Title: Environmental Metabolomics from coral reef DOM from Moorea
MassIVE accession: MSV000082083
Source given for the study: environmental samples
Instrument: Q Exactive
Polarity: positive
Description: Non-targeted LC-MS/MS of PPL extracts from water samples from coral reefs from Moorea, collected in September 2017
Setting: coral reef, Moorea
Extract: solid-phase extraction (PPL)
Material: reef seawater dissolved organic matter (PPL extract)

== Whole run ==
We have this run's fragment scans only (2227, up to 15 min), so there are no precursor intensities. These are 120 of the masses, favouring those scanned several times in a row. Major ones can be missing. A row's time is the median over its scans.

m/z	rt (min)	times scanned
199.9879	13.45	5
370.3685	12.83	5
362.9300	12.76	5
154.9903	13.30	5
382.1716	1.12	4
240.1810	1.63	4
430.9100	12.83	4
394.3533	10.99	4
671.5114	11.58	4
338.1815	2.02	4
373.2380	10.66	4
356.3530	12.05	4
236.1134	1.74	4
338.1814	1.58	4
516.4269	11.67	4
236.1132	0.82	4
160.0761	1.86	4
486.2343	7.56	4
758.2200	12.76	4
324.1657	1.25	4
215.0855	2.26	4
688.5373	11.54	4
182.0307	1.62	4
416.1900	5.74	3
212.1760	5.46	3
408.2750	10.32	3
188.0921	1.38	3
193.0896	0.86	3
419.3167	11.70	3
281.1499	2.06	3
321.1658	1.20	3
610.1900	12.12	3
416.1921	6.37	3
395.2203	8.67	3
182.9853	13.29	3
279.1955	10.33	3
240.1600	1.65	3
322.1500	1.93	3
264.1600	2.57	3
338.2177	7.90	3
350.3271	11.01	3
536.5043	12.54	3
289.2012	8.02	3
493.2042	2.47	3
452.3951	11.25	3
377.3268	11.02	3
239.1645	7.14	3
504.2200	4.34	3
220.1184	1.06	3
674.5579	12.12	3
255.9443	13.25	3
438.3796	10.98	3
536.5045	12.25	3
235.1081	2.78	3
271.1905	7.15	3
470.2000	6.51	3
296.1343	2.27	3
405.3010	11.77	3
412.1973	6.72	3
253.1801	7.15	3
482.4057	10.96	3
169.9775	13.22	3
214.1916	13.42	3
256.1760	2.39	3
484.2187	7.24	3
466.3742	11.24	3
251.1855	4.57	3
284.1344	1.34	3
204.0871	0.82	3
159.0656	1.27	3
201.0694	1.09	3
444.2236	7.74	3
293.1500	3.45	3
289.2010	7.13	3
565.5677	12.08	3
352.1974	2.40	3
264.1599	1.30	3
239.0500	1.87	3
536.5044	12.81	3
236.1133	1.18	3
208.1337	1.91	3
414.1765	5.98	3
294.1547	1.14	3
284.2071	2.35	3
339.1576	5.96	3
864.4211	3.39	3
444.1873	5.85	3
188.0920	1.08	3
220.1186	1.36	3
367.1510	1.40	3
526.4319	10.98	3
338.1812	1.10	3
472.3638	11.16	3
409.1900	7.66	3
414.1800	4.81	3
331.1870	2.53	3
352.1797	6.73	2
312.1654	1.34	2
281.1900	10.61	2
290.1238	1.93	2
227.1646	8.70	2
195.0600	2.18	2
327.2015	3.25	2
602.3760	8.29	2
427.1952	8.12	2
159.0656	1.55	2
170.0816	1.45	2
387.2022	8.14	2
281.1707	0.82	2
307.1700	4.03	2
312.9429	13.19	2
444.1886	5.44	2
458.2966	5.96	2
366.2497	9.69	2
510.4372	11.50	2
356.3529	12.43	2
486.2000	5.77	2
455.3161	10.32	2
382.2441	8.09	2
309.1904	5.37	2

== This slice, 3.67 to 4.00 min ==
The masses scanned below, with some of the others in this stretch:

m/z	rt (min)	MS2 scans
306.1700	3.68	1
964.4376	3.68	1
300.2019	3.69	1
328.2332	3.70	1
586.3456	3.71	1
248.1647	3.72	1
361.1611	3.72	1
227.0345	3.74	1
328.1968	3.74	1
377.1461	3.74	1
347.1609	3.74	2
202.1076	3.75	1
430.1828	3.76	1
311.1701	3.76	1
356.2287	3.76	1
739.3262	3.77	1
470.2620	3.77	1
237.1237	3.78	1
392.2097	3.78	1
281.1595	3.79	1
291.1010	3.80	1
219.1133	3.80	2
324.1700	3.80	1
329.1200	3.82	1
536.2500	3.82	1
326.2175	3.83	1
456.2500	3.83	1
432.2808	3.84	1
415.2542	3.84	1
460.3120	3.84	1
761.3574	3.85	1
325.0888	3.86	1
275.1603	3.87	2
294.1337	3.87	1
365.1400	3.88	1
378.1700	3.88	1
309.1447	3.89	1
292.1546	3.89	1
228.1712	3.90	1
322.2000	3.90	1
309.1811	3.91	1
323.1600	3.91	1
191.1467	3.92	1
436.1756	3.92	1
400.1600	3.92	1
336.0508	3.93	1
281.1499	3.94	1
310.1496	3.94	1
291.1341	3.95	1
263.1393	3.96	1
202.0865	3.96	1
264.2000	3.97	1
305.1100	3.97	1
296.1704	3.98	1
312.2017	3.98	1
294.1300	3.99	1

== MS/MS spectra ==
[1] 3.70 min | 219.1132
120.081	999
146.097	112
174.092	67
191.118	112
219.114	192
Composition C12H15N2O2+; not identified further. Estimated probability 1.00.
Possible structures for C12H14N2O2 [M+H]+ (probability):
  Cyclo(L-Phe-Ala), CC1NC(=O)C(Cc2ccccc2)NC1=O 46%
  not listed 54%
Assigned peaks:
  219.114: C12H15N2O2+ (precursor)
  191.118: C11H15N2O+ (CO lost)
  174.092: C11H12NO+ (CH3NO lost)
  146.097: C10H12N+ (C2H3NO2 lost)
  120.081: C8H10N+ (C4H5NO2 lost)

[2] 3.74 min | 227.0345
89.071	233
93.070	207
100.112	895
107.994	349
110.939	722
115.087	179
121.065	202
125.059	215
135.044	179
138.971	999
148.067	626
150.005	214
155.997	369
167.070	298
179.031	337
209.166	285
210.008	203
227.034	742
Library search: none. Formula: undetermined. Neutral losses: NH3 to 210.008, CH4S to 179.031. By mass alone: 89.071 C3H9N2O+.

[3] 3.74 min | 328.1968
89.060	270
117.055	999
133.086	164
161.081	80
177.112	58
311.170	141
Likely COC(=O)COCCOCCOCCOCCOCCO (C13H26O8, [M+NH4]+). Estimated probability 0.73. Class: Carboxylic acids and derivatives.
Possible structures for C13H26O8 [M+NH4]+ (probability):
  COC(=O)COCCOCCOCCOCCOCCO 73%
  not listed 27%
Assigned peaks:
  311.170: C13H27O8+ (NH3 lost)
  177.112: C8H17O4+ (C5H13NO4 lost)
  161.081: C7H13O4+
  133.086: C6H13O3+ (C7H17NO5 lost)
  117.055: C5H9O3+
  89.060: C4H9O2+

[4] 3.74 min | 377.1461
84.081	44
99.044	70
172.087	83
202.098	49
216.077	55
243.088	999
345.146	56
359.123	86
Level 3: C17H20N4O6 | [M+H]+ | Riboflavin or isomer | Cc1cc2nc3c(=O)[nH]c(=O)nc-3n(CC(O)C(O)C(O)CO)c2cc1C. Class: Organoheterocyclic compounds > Pteridines and derivatives.
Assigned peaks:
  243.088: C12H11N4O2+ (C5H10O4 lost)
  216.077: C11H10N3O2+ (C6H11NO4 lost)
  172.087: C10H10N3+
  99.044: C5H7O2+

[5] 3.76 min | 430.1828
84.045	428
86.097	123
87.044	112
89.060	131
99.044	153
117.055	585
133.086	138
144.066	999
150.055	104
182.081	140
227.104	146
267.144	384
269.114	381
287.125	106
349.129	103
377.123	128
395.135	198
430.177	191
Ion formula probably C18H28N3O9+. Estimated probability 0.54.
Assigned peaks:
  287.125: C12H19N2O6+ (C6H9NO3 lost)
  269.114: C12H17N2O5+ (C6H11NO4 lost)
  267.144: C11H23O7+ (C7H5N3O2 lost)
  182.081: C9H12NO3+
  150.055: C8H8NO2+
  144.066: C6H10NO3+
  133.086: C6H13O3+
  117.055: C5H9O3+
  99.044: C5H7O2+
  89.060: C4H9O2+
  87.044: C4H7O2+
  86.097: C5H12N+
  84.045: C4H6NO+

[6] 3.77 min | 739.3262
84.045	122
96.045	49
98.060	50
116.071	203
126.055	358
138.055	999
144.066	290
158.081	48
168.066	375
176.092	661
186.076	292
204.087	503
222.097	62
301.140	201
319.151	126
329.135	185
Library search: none. Formula: undetermined. By mass alone: 168.066 C8H10NO3+, 144.066 C6H10NO3+, 138.055 C7H8NO2+, 126.055 C6H8NO2+, 116.071 C5H10NO2+, 98.060 C5H8NO+, 84.045 C4H6NO+.

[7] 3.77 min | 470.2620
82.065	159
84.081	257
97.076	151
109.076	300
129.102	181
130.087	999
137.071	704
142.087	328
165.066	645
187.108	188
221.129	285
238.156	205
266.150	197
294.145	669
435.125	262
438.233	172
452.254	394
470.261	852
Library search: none. Candidate ion formulas, none certain: C21H36N5O7+, score 0.32. By mass alone: 142.087 C7H12NO2+, 137.071 C7H9N2O+, 130.087 C6H12NO2+, 129.102 C6H13N2O+, 109.076 C6H9N2+, 97.076 C5H9N2+, 84.081 C5H10N+, 82.065 C5H8N+.

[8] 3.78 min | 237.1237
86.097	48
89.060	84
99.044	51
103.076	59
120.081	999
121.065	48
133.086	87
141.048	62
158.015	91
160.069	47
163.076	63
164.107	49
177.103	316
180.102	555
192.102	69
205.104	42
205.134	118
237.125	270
Tentatively methyl (2S)-2-[(2-aminoacetyl)amino]-3-phenylpropanoate, COC(=O)C(Cc1ccccc1)NC(=O)CN or a related isomer (C12H16N2O3, [M+H]+). Estimated probability 0.52.
Assigned peaks:
  237.125: C12H17N2O3+ (precursor)
  192.102: C11H14NO2+ (CH3NO lost)
  180.102: C10H14NO2+ (C2H3NO lost)
  177.103: C10H13N2O+ (C2H4O2 lost)
  164.107: C10H14NO+ (C2H3NO2 lost)
  163.076: C10H11O2+ (C2H6N2O lost)
  121.065: C8H9O+ (C4H8N2O2 lost)
  120.081: C8H10N+ (C4H7NO3 lost)
  103.076: C5H11O2+ (C7H6N2O lost)
  99.044: C5H7O2+ (C7H10N2O lost)
  86.097: C5H12N+ (C7H5NO3 lost)

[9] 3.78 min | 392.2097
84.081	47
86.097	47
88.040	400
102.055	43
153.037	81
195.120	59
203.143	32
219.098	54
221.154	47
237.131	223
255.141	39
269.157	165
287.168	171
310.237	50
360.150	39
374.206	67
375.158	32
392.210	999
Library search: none. Formula: undetermined. By mass alone: 102.055 C4H8NO2+, 88.040 C3H6NO2+, 86.097 C5H12N+, 84.081 C5H10N+.

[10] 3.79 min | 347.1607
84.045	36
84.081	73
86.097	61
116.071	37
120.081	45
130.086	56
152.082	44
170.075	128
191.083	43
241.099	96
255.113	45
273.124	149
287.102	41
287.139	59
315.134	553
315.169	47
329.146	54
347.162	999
Ion formula probably C18H23N2O5+. This scan alone may not settle the call. Estimated probability 0.80.
Assigned peaks:
  347.162: C18H23N2O5+ (precursor)
  315.134: C17H19N2O4+ (CH4O lost)
  287.139: C16H19N2O3+ (C2H4O2 lost)
  273.124: C15H17N2O3+ (C3H6O2 lost)
  255.113: C15H15N2O2+ (C3H8O3 lost)
  191.083: C10H11N2O2+ (C8H12O3 lost)
  130.086: C6H12NO2+
  120.081: C8H10N+
  116.071: C5H10NO2+
  86.097: C5H12N+
  84.081: C5H10N+
  84.045: C4H6NO+

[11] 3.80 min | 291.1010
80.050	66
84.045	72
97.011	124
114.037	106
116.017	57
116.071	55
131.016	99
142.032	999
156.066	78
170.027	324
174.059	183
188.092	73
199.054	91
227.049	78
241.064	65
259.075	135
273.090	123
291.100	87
Composition C11H19N2O5S+; not identified further. Estimated probability 0.98.
Assigned peaks:
  291.100: C11H19N2O5S+ (precursor)
  273.090: C11H17N2O4S+ (H2O lost)
  259.075: C10H15N2O4S+ (CH4O lost)
  241.064: C10H13N2O3S+
  227.049: C9H11N2O3S+
  199.054: C8H11N2O2S+ (C3H8O3 lost)
  188.092: C8H14NO4+ (C3H5NOS lost)
  174.059: C7H12NO2S+ (C4H7NO3 lost)
  170.027: C7H8NO2S+ (C4H11NO3 lost)
  156.066: C7H10NO3+ (C4H9NO2S lost)
  142.032: C6H8NOS+ (C5H11NO4 lost)
  131.016: C5H7O2S+ (C6H12N2O3 lost)
  116.071: C5H10NO2+ (C6H9NO3S lost)
  116.017: C4H6NOS+ (C7H13NO4 lost)
  114.037: C5H8NS+ (C6H11NO5 lost)
  97.011: C5H5S+ (C6H14N2O5 lost)
  84.045: C4H6NO+
  80.050: C5H6N+

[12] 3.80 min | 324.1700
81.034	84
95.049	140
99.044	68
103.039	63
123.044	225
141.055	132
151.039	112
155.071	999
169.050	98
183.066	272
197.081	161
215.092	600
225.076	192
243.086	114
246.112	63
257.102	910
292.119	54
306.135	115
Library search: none. Formula: undetermined. By mass alone: 123.044 C7H7O2+, 103.039 C4H7O3+, 99.044 C5H7O2+, 95.049 C6H7O+, 81.034 C5H5O+.

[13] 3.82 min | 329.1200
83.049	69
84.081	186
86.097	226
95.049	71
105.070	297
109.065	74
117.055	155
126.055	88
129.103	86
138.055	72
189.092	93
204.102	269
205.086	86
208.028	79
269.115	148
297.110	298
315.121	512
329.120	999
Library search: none. Formula: undetermined. By mass alone: 129.103 C6H13N2O+, 126.055 C6H8NO2+, 117.055 C5H9O3+, 109.065 C7H9O+, 105.070 C8H9+, 95.049 C6H7O+, 86.097 C5H12N+, 84.081 C5H10N+, 83.049 C5H7O+.

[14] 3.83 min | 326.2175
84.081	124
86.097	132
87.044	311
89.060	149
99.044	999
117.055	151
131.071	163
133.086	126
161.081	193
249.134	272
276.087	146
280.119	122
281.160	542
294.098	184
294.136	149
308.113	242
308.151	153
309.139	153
Ion C14H32NO7+, likely [M+NH4]+ of C14H28O7; structure open. Estimated probability 0.74.
Assigned peaks:
  281.160: C12H25O7+ (C2H7N lost)
  249.134: C11H21O6+
  161.081: C7H13O4+
  133.086: C6H13O3+ (C8H19NO4 lost)
  131.071: C6H11O3+
  117.055: C5H9O3+
  99.044: C5H7O2+
  89.060: C4H9O2+
  87.044: C4H7O2+

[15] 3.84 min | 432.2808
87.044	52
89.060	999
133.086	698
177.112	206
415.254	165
Likely Nonaethylene glycol, OCCOCCOCCOCCOCCOCCOCCOCCOCCO (C18H38O10, [M+NH4]+). Estimated probability 0.88. Class: Organooxygen compounds.
Possible structures for C18H38O10 [M+NH4]+ (probability):
  Nonaethylene glycol, OCCOCCOCCOCCOCCOCCOCCOCCOCCO 88%
  not listed 12%
Assigned peaks:
  415.254: C18H39O10+ (NH3 lost)
  177.112: C8H17O4+
  133.086: C6H13O3+
  89.060: C4H9O2+
  87.044: C4H7O2+

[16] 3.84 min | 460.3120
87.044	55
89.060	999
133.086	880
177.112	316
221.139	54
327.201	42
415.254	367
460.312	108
[M+NH4]+ of C20H42O10; best candidate, uncertain: PEG-10EO, CCOCCOCCOCCOCCOCCOCCOCCOCCOCCO. Estimated probability 0.54. Class: Organooxygen compounds.
Possible structures for C20H42O10 [M+NH4]+ (probability):
  PEG-10EO, CCOCCOCCOCCOCCOCCOCCOCCOCCOCCO 54%
  not listed 46%
Assigned peaks:
  460.312: C20H46NO10+ (precursor)
  415.254: C18H39O10+ (C2H7N lost)
  327.201: C14H31O8+ (C6H15NO2 lost)
  221.139: C10H21O5+
  177.112: C8H17O4+
  133.086: C6H13O3+
  89.060: C4H9O2+
  87.044: C4H7O2+

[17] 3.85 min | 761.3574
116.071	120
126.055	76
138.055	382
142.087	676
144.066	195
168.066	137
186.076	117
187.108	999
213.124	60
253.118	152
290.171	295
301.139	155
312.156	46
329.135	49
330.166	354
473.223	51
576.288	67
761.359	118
Ion formula probably C32H53N6O15+. Estimated probability 0.75.
Assigned peaks:
  761.359: C32H53N6O15+ (precursor)
  473.223: C19H37O13+
  330.166: C14H24N3O6+
  329.135: C14H21N2O7+
  312.156: C14H22N3O5+
  301.139: C13H21N2O6+
  290.171: C12H24N3O5+
  253.118: C12H17N2O4+
  213.124: C10H17N2O3+
  187.108: C8H15N2O3+
  186.076: C8H12NO4+
  168.066: C8H10NO3+
  144.066: C6H10NO3+
  142.087: C7H12NO2+
  138.055: C7H8NO2+
  126.055: C6H8NO2+
  116.071: C5H10NO2+

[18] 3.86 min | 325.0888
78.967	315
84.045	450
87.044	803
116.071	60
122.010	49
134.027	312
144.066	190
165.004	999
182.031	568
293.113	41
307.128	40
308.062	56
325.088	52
Ion C11H21N2O5S2+, likely [M+H]+ of C11H20N2O5S2; structure open. Estimated probability 0.82.
Assigned peaks:
  325.088: C11H21N2O5S2+ (precursor)
  308.062: C11H18NO5S2+ (NH3 lost)
  182.031: C5H12NO2S2+ (C6H9NO3 lost)
  165.004: C5H9O2S2+ (C6H12N2O3 lost)
  144.066: C6H10NO3+ (C5H11NO2S2 lost)
  134.027: C4H8NO2S+ (C7H13NO3S lost)
  122.010: C3H8NS2+
  116.071: C5H10NO2+
  87.044: C4H7O2+
  84.045: C4H6NO+
  78.967: CH3S2+

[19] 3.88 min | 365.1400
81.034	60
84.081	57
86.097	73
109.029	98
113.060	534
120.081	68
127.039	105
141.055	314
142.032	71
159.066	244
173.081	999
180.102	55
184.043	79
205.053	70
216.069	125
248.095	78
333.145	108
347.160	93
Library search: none. Formula: undetermined. By mass alone: 159.066 C7H11O4+, 141.055 C7H9O3+, 127.039 C6H7O3+, 120.081 C8H10N+, 113.060 C6H9O2+, 109.029 C6H5O2+, 86.097 C5H12N+, 84.081 C5H10N+, 81.034 C5H5O+.

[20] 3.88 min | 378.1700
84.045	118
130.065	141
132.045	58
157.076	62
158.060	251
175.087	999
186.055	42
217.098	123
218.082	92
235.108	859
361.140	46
Ion C15H28N3O6S+; neutral C15H27N3O6S, RDBE 4; structure open.
Assigned peaks:
  235.108: C12H15N2O3+
  218.082: C12H12NO3+
  217.098: C12H13N2O2+
  175.087: C10H11N2O+
  158.060: C10H8NO+
  157.076: C10H9N2+
  132.045: C8H6NO+
  130.065: C9H8N+
  84.045: C4H6NO+

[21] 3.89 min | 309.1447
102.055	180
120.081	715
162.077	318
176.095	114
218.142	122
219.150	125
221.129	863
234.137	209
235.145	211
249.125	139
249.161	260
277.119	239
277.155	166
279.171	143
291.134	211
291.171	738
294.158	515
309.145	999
Ion C15H21N2O5+, likely [M+H]+ of C15H20N2O5; structure open. Estimated probability 0.84. Class: Carboxylic acids and derivatives.
Assigned peaks:
  309.145: C15H21N2O5+ (precursor)
  291.134: C15H19N2O4+ (H2O lost)
  277.119: C14H17N2O4+ (CH4O lost)
  249.125: C13H17N2O3+ (C2H4O2 lost)
  235.145: C13H19N2O2+ (C2H2O3 lost)
  234.137: C13H18N2O2+•
  221.129: C12H17N2O2+ (C3H4O3 lost)
  219.150: C13H19N2O+ (C2H2O4 lost)
  218.142: C13H18N2O+•
  176.095: C10H12N2O+•
  162.077: C6H12NO4+ (C9H9NO lost)
  120.081: C8H10N+ (C7H11NO5 lost)
  102.055: C4H8NO2+

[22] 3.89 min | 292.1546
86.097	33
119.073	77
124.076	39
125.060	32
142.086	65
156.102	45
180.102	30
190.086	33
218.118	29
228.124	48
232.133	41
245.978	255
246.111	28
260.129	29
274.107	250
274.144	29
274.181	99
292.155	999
Ion formula probably C16H22NO4+.

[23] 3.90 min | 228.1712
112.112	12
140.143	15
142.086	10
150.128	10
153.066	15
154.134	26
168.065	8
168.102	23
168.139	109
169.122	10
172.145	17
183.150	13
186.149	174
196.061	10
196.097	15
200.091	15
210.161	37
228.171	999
Ion C11H22N3O2+, likely [M+H]+ of C11H21N3O2; structure open. Estimated probability 0.83.
Assigned peaks:
  228.171: C11H22N3O2+ (precursor)
  210.161: C11H20N3O+ (H2O lost)
  186.149: C10H20NO2+ (CH2N2 lost)
  183.150: C10H19N2O+ (CH3NO lost)
  172.145: C8H18N3O+ (C3H4O lost)
  169.122: C10H17O2+ (CH5N3 lost)
  168.139: C10H18NO+ (CH4N2O lost)
  168.102: C9H14NO2+ (C2H8N2 lost)
  154.134: C8H16N3+ (C3H6O2 lost)
  150.128: C10H16N+ (CH6N2O2 lost)
  142.086: C7H12NO2+ (C4H10N2 lost)
  140.143: C9H18N+ (C2H4N2O2 lost)
  112.112: C7H14N+ (C4H8N2O2 lost)

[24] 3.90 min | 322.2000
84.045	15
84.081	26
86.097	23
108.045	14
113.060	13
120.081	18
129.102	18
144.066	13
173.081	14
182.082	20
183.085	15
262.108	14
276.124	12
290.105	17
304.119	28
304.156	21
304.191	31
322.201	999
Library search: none. Formula: undetermined. By mass alone: 173.081 C8H13O4+, 144.066 C6H10NO3+, 129.102 C6H13N2O+, 120.081 C8H10N+, 113.060 C6H9O2+, 108.045 C6H6NO+, 86.097 C5H12N+, 84.081 C5H10N+, 84.045 C4H6NO+.

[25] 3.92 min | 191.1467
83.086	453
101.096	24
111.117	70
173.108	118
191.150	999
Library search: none. Candidate ion formulas, none certain: C10H23OS+, score 0.48. By mass alone: 101.096 C6H13O+.

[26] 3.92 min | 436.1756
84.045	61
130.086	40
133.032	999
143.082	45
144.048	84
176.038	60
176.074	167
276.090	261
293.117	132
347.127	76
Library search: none. Candidate ion formulas, none certain: C17H30N3O8S+, score 0.62. Top candidate: [M+H]+ of C17H29N3O8S. Assuming C17H30N3O8S+: peaks explained: 347.127 C14H23N2O6S+, 293.117 C11H21N2O5S+, 276.090 C11H18NO5S+, 176.074 C7H14NO2S+, 176.038 C6H10NO3S+, 144.048 C6H10NOS+, 143.082 C6H11N2O2+, 133.032 C5H9O2S+, 130.086 C6H12NO2+, 84.045 C4H6NO+.

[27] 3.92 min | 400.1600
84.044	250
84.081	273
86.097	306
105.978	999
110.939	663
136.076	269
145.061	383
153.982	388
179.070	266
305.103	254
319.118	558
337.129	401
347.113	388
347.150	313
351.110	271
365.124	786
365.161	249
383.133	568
Composition C18H26NO9+; not identified further. Estimated probability 0.93.
Assigned peaks:
  365.124: C18H21O8+ (H2O + NH3 lost)
  347.113: C18H19O7+ (2 H2O + NH3 lost)
  337.129: C17H21O7+ (CH5NO2 lost)
  319.118: C17H19O6+
  305.103: C16H17O6+
  179.070: C10H11O3+

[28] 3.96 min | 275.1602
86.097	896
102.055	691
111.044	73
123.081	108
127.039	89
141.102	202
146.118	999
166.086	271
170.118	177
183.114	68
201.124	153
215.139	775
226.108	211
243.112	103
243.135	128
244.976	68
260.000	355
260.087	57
Ion C12H23N2O5+, likely [M+H]+ of C12H22N2O5; structure open. Estimated probability 0.97.
Assigned peaks:
  243.135: C11H19N2O4+ (CH4O lost)
  226.108: C11H16NO4+
  215.139: C10H19N2O3+ (C2H4O2 lost)
  201.124: C9H17N2O3+ (C3H6O2 lost)
  183.114: C9H15N2O2+ (C3H8O3 lost)
  170.118: C9H16NO2+ (C3H7NO3 lost)
  166.086: C9H12NO2+
  146.118: C7H16NO2+ (C5H7NO3 lost)
  141.102: C7H13N2O+ (C5H10O4 lost)
  127.039: C6H7O3+ (C6H16N2O2 lost)
  123.081: C8H11O+ (C4H12N2O4 lost)
  111.044: C6H7O2+ (C6H16N2O3 lost)
  102.055: C4H8NO2+ (C8H15NO3 lost)
  86.097: C5H12N+ (C7H11NO5 lost)

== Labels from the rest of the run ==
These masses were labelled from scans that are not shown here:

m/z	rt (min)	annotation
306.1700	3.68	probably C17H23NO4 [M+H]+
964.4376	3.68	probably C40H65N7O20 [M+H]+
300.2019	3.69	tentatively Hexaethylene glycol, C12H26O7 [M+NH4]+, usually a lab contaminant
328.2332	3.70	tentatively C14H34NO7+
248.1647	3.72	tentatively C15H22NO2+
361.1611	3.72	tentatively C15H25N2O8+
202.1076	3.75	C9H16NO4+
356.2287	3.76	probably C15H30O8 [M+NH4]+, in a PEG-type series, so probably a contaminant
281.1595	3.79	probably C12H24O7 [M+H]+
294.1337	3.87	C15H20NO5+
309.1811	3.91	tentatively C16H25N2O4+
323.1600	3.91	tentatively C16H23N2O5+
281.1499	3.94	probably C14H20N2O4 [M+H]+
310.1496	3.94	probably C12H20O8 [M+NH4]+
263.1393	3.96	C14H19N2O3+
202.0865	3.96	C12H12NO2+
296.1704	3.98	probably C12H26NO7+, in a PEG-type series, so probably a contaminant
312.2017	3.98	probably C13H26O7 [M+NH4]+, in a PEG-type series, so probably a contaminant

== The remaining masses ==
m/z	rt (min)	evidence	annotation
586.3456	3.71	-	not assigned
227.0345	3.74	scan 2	not assigned
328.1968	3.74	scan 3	likely COC(=O)COCCOCCOCCOCCOCCO, C13H26O8 [M+NH4]+, usually a lab contaminant
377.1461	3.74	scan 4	tentatively Riboflavin or an isomer, C17H20N4O6 [M+H]+
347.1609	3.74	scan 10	tentatively C18H23N2O5+
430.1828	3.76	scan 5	tentatively C18H28N3O9+
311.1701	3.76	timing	probably [M+H]+ of the molecule that gives 328.1968 (likely COC(=O)COCCOCCOCCOCCOCCO), usually a lab contaminant
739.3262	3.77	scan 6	not assigned
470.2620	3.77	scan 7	not assigned
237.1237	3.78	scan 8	tentatively methyl (2S)-2-[(2-aminoacetyl)amino]-3-phenylpropanoate or an isomer, C12H16N2O3 [M+H]+
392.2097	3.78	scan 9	not assigned
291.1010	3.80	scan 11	C11H19N2O5S+
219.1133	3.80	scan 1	C12H15N2O2+
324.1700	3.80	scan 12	not assigned
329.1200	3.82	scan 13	not assigned
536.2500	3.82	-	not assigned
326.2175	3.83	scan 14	probably C14H28O7 [M+NH4]+
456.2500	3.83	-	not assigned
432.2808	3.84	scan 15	likely Nonaethylene glycol, C18H38O10 [M+NH4]+, usually a lab contaminant
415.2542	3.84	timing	probably [M+H]+ of the molecule that gives 432.2808 (likely Nonaethylene glycol), usually a lab contaminant
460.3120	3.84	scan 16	tentatively PEG-10EO, C20H42O10 [M+NH4]+, usually a lab contaminant
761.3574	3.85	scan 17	tentatively C32H53N6O15+
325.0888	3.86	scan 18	probably C11H20N2O5S2 [M+H]+
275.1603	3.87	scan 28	probably C12H22N2O5 [M+H]+
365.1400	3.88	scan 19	not assigned
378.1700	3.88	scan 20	C15H28N3O6S+
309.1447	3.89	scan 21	probably C15H20N2O5 [M+H]+
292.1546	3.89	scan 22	tentatively C16H22NO4+
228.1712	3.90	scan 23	probably C11H21N3O2 [M+H]+
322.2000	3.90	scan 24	not assigned
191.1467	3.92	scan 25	not assigned
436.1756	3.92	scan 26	not assigned
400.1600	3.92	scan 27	C18H26NO9+
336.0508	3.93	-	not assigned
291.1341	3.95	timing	probably [M+H-H2O]+ of the molecule that gives 309.1447 (C15H20N2O5)
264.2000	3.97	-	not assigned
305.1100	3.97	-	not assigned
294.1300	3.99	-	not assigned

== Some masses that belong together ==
- At 3.74 min, 2 masses probably come from one molecule, likely COC(=O)COCCOCCOCCOCCOCCO (C13H26O8), usually a lab contaminant: 328.1968 [M+NH4]+ and 311.1701 [M+H]+.
- At 3.84 min, 2 masses probably come from one molecule, likely Nonaethylene glycol (C18H38O10), usually a lab contaminant: 432.2808 [M+NH4]+ and 415.2542 [M+H]+.
- At 3.89 min, 2 masses probably come from one molecule, C15H20N2O5: 309.1447 [M+H]+ and 291.1341 [M+H-H2O]+.